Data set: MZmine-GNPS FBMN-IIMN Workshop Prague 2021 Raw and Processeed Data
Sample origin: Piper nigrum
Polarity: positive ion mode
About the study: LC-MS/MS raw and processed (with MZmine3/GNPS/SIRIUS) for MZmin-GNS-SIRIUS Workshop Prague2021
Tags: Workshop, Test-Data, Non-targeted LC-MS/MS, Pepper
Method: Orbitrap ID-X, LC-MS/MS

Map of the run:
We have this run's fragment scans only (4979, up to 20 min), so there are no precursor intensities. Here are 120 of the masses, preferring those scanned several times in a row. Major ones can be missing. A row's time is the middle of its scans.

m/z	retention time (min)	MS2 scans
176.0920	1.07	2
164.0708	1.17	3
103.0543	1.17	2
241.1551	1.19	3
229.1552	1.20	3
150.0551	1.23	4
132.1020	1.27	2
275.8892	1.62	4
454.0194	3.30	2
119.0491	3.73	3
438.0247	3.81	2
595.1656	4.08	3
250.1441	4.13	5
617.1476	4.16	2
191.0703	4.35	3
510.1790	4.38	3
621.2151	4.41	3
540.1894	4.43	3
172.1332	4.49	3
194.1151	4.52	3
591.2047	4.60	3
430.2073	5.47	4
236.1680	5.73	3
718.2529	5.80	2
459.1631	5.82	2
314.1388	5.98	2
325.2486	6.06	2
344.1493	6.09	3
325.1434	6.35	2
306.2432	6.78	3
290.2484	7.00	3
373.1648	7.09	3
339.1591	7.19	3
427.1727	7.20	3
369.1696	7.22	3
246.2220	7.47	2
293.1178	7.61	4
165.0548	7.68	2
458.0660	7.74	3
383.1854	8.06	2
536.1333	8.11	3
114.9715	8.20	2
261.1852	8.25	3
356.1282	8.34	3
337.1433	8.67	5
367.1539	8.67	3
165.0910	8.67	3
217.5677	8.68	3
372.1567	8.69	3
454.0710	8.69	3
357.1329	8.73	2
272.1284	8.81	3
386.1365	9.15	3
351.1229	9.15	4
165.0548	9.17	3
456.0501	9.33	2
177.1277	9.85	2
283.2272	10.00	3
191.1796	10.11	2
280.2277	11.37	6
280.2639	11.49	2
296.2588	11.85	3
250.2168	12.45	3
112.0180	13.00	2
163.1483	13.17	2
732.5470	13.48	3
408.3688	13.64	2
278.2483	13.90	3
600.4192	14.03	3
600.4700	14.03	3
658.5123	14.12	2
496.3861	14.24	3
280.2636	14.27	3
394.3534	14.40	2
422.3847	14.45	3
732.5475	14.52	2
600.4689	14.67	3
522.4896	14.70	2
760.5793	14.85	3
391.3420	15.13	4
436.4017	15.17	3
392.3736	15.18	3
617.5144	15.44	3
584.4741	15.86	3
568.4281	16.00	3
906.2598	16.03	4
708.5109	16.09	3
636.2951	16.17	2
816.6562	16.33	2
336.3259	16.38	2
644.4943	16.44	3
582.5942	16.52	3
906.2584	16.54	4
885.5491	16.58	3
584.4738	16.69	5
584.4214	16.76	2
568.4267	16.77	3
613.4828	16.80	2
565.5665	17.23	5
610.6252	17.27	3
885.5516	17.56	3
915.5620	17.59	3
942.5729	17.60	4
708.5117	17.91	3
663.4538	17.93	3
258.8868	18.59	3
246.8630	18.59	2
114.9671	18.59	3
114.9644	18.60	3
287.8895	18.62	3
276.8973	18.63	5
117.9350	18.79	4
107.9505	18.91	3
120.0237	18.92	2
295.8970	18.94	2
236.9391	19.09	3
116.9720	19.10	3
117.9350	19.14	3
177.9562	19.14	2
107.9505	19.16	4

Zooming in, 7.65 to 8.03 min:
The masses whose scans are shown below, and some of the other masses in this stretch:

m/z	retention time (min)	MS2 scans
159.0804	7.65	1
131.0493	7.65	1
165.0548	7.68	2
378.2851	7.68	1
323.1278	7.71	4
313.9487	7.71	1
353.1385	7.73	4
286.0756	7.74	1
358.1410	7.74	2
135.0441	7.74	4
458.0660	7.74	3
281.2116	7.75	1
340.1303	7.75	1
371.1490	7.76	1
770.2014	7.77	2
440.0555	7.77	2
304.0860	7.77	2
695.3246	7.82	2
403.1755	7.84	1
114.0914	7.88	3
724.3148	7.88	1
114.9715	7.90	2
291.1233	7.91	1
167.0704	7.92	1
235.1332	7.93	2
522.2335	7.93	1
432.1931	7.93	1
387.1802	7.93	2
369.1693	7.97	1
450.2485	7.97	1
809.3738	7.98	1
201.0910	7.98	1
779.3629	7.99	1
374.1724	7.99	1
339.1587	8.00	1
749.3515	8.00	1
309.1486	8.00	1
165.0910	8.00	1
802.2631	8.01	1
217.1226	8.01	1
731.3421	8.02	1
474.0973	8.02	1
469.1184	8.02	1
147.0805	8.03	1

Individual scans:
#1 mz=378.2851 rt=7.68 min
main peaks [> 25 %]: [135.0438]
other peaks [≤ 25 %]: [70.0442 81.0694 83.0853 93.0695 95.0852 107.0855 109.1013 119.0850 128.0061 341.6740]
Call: Tentative composition C19H40NO6+. A better scan would help confirm this. (p = 0.77)

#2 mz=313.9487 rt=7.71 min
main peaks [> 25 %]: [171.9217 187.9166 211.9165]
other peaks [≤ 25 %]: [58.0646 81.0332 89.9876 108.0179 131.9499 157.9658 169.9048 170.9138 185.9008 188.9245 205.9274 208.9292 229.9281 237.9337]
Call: Likely inorganic or metal-containing ion. (p = 0.80)

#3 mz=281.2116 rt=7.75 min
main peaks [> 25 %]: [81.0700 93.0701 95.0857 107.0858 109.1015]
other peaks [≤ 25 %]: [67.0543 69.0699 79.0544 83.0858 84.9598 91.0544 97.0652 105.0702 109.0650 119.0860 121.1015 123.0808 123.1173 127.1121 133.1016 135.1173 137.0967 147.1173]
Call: The ion is C17H29O3+. (p = 1.00)

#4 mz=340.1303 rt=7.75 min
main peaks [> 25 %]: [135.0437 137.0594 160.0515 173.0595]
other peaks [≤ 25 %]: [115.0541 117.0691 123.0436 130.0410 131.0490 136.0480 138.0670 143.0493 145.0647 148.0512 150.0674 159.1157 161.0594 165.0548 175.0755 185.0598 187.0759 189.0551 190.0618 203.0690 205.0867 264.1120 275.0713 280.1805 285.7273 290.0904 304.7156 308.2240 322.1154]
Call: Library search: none. Tentative formulas, best first: C16H23NO5P+ 0.25. Small ions: 123.0436 C7H7O2+, 117.0691 C9H9+, 115.0541 C9H7+.

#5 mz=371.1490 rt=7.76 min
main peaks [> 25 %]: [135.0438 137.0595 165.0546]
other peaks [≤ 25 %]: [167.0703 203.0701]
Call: The ion is C21H23O6+. (p = 1.00)

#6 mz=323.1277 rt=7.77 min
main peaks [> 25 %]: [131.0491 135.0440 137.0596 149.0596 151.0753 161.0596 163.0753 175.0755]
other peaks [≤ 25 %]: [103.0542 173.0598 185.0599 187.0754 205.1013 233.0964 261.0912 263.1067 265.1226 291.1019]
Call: Assigned product ions: 163.0753 C10H11O2+, 151.0753 C9H11O2+, 149.0596 C9H9O2+. The ion is C20H19O4+. (p = 1.00)

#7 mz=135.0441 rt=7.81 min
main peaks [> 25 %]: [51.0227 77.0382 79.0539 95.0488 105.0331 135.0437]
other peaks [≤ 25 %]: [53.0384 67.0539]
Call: Assigned product ions: 79.0539 C6H7+, 77.0382 C6H5+, 51.0227 C4H3+. The ion is C8H7O2+. (p = 1.00)

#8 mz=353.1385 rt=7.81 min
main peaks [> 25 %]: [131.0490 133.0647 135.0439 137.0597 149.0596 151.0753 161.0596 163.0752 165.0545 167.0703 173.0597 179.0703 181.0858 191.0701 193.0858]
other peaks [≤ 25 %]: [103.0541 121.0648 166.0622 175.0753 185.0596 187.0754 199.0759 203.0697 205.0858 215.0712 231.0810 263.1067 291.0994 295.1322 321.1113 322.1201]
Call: Assigned ions: 193.0858 C11H13O3+, 181.0858 C10H13O3+, 161.0596 C10H9O2+, 149.0596 C9H9O2+. The ion is C21H21O5+. (p = 0.98)

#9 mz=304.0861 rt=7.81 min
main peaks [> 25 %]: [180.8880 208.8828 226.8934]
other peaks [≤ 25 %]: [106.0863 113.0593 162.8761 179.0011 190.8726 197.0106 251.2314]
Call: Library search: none. No confident formula. Small ions: 113.0593 C6H9O2+, 106.0863 C4H12NO2+.

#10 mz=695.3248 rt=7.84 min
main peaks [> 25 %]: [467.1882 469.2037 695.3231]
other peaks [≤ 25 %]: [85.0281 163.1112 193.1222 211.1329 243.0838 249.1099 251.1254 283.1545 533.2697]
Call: Tentative composition C33H52NaO14+. (p = 0.51)

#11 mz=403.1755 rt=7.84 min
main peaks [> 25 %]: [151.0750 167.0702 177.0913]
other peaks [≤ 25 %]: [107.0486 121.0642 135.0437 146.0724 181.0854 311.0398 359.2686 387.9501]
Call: Tentatively COc1ccc(CC2COC(=O)C2Cc2cc(OC)c(O)c(OC)c2)cc1OC or a related isomer (C22H26O7, [M+H]+). (p = 0.52).
Ranked candidates for C22H26O7 [M+H]+: COc1ccc(CC2COC(=O)C2Cc2cc(OC)c(O)c(OC)c2)cc1OC: 27%; none of these: 73%

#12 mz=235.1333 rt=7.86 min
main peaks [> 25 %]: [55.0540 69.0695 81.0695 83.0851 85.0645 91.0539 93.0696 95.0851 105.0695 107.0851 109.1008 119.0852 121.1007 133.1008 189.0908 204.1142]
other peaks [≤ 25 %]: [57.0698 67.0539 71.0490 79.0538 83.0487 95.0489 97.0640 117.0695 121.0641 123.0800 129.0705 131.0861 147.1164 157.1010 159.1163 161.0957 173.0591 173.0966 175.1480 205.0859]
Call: The ion is C14H19O3+. (p = 0.96).
Ranked candidates for C14H20O4 [M+H-H2O]+: 5,6,7-trimethoxy-4-methyl-1,2,3,4-tetrahydronaphthalen-1-ol, COc1cc2c(c(OC)c1OC)C(C)CCC2O: 7%; 4,5,6-trimethoxy-3,3-dimethyl-1,2-dihydroinden-1-ol, COc1cc2c(c(OC)c1OC)C(C)(C)CC2O: 3%; none of these: 90%

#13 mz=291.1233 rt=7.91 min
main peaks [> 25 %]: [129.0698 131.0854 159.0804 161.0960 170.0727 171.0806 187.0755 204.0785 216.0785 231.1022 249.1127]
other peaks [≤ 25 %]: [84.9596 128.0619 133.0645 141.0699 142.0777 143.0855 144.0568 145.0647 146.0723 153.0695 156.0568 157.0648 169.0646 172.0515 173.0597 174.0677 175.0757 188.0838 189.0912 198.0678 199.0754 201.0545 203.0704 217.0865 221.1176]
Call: Assigned product ions: 187.0755 C12H11O2+, 159.0804 C11H11O+. The ion is C16H19O5+. (p = 0.99).
Ranked candidates for C16H18O5 [M+H]+: C=C(COC(C)=O)C1Cc2cc(C(C)=O)c(OC)cc2O1: 7%; COc1c(OC)c(OC(C)=O)c2cc(C)c(C)cc2c1O: 4%; C=C(COC(C)=O)C1Cc2cc(OC)c(C(C)=O)cc2O1: 3%; none of these: 86%

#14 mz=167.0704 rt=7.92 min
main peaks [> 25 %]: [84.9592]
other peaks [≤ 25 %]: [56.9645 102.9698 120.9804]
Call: Tentative composition C9H11O3+. Possibly formed in the source. Much of the strong signal is not assigned to this ion.

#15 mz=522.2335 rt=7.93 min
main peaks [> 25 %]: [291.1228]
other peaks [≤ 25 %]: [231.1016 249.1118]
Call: Ion C26H36NO10+, likely [M+NH4]+ of C26H32O10; structure open. (p = 0.99).
Ranked candidates for C26H32O10 [M+NH4]+: COc1cc(C2c3c(cc(OC)c(O)c3OC)CC(COC(C)=O)C2COC(C)=O)cc(OC)c1O: 46%; none of these: 54%

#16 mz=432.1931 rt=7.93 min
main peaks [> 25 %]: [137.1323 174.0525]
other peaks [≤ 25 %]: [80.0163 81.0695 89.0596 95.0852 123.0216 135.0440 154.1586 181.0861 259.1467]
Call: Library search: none. Tentative formulas, best first: C20H31N3NaO4S+ 0.08. Small ions: 154.1586 C10H20N+, 137.1323 C10H17+, 95.0852 C7H11+, 89.0596 C4H9O2+, 81.0695 C6H9+.

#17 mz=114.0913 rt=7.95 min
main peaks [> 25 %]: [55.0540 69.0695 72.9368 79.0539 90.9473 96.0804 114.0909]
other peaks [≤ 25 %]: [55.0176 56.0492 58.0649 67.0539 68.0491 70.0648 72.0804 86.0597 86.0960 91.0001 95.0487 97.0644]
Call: Ion C6H12NO+, likely [M+H]+ of C6H11NO; structure open. (p = 0.79).
Ranked candidates: Caprolactam, OC1=NCCCCC1 as [M+H]+: 12%; Aminocaproic acid, NCCCCCC(=O)O as [M+H-H2O]+: 4%; Leucine, CC(C)CC(N)C(=O)O as [M+H-H2O]+: 4%; 3-iminohexan-2-one, CCCC(=N)C(C)=O as [M+H]+: 3%; none of these: 77%

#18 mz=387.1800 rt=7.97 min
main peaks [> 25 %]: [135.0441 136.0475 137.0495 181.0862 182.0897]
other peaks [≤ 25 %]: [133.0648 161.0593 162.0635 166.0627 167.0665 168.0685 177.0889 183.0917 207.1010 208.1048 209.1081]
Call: Ion C22H27O6+, likely [M+H]+ of C22H26O6; structure open. Much of the strong signal is not assigned to this ion.

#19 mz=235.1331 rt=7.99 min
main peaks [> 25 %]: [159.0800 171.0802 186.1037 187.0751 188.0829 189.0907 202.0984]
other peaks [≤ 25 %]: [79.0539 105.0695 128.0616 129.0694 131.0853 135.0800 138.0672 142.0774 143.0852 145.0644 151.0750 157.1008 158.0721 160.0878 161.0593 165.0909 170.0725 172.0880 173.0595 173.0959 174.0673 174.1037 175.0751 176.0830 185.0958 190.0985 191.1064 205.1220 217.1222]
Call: The ion is C14H19O3+. (p = 1.00)

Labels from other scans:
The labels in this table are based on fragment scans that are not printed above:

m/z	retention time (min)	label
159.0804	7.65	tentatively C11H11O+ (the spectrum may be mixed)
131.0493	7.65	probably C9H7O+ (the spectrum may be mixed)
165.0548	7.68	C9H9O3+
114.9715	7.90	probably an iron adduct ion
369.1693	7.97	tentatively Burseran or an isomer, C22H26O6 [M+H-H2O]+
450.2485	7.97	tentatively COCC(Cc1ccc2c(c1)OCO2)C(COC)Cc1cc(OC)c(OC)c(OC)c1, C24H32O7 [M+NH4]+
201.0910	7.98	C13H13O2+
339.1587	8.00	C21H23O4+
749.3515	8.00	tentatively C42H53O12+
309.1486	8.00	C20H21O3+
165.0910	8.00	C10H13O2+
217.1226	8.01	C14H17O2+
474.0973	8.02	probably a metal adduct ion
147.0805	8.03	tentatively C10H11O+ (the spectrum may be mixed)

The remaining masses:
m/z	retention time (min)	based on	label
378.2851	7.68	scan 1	tentatively C19H40NO6+
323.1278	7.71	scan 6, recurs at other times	C20H19O4+ (perhaps background, or a peak's tail)
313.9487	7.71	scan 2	probably an inorganic or metal-containing ion
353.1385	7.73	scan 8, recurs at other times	C21H21O5+ (perhaps background, or a peak's tail)
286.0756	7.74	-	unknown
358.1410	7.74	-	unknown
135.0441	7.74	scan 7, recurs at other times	C8H7O2+ (perhaps background, or a peak's tail)
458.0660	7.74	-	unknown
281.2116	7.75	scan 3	C17H29O3+
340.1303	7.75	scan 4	unknown
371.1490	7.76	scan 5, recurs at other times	C21H23O6+ (perhaps background, or a peak's tail)
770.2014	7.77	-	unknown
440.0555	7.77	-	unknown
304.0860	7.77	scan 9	unknown
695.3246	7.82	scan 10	tentatively C33H52NaO14+
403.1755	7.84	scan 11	tentatively COc1ccc(CC2COC(=O)C2Cc2cc(OC)c(O)c(OC)c2)cc1OC or an isomer, C22H26O7 [M+H]+
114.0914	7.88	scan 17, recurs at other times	probably C6H11NO [M+H]+ (perhaps background, or a peak's tail)
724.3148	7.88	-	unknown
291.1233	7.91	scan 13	C16H19O5+
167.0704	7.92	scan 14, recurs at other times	tentatively C9H11O3+ (the spectrum may be mixed) (perhaps background, or a peak's tail)
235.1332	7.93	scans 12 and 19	C14H19O3+
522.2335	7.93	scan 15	probably C26H32O10 [M+NH4]+
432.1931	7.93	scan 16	unknown
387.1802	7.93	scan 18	probably C22H26O6 [M+H]+ (the spectrum may be mixed)
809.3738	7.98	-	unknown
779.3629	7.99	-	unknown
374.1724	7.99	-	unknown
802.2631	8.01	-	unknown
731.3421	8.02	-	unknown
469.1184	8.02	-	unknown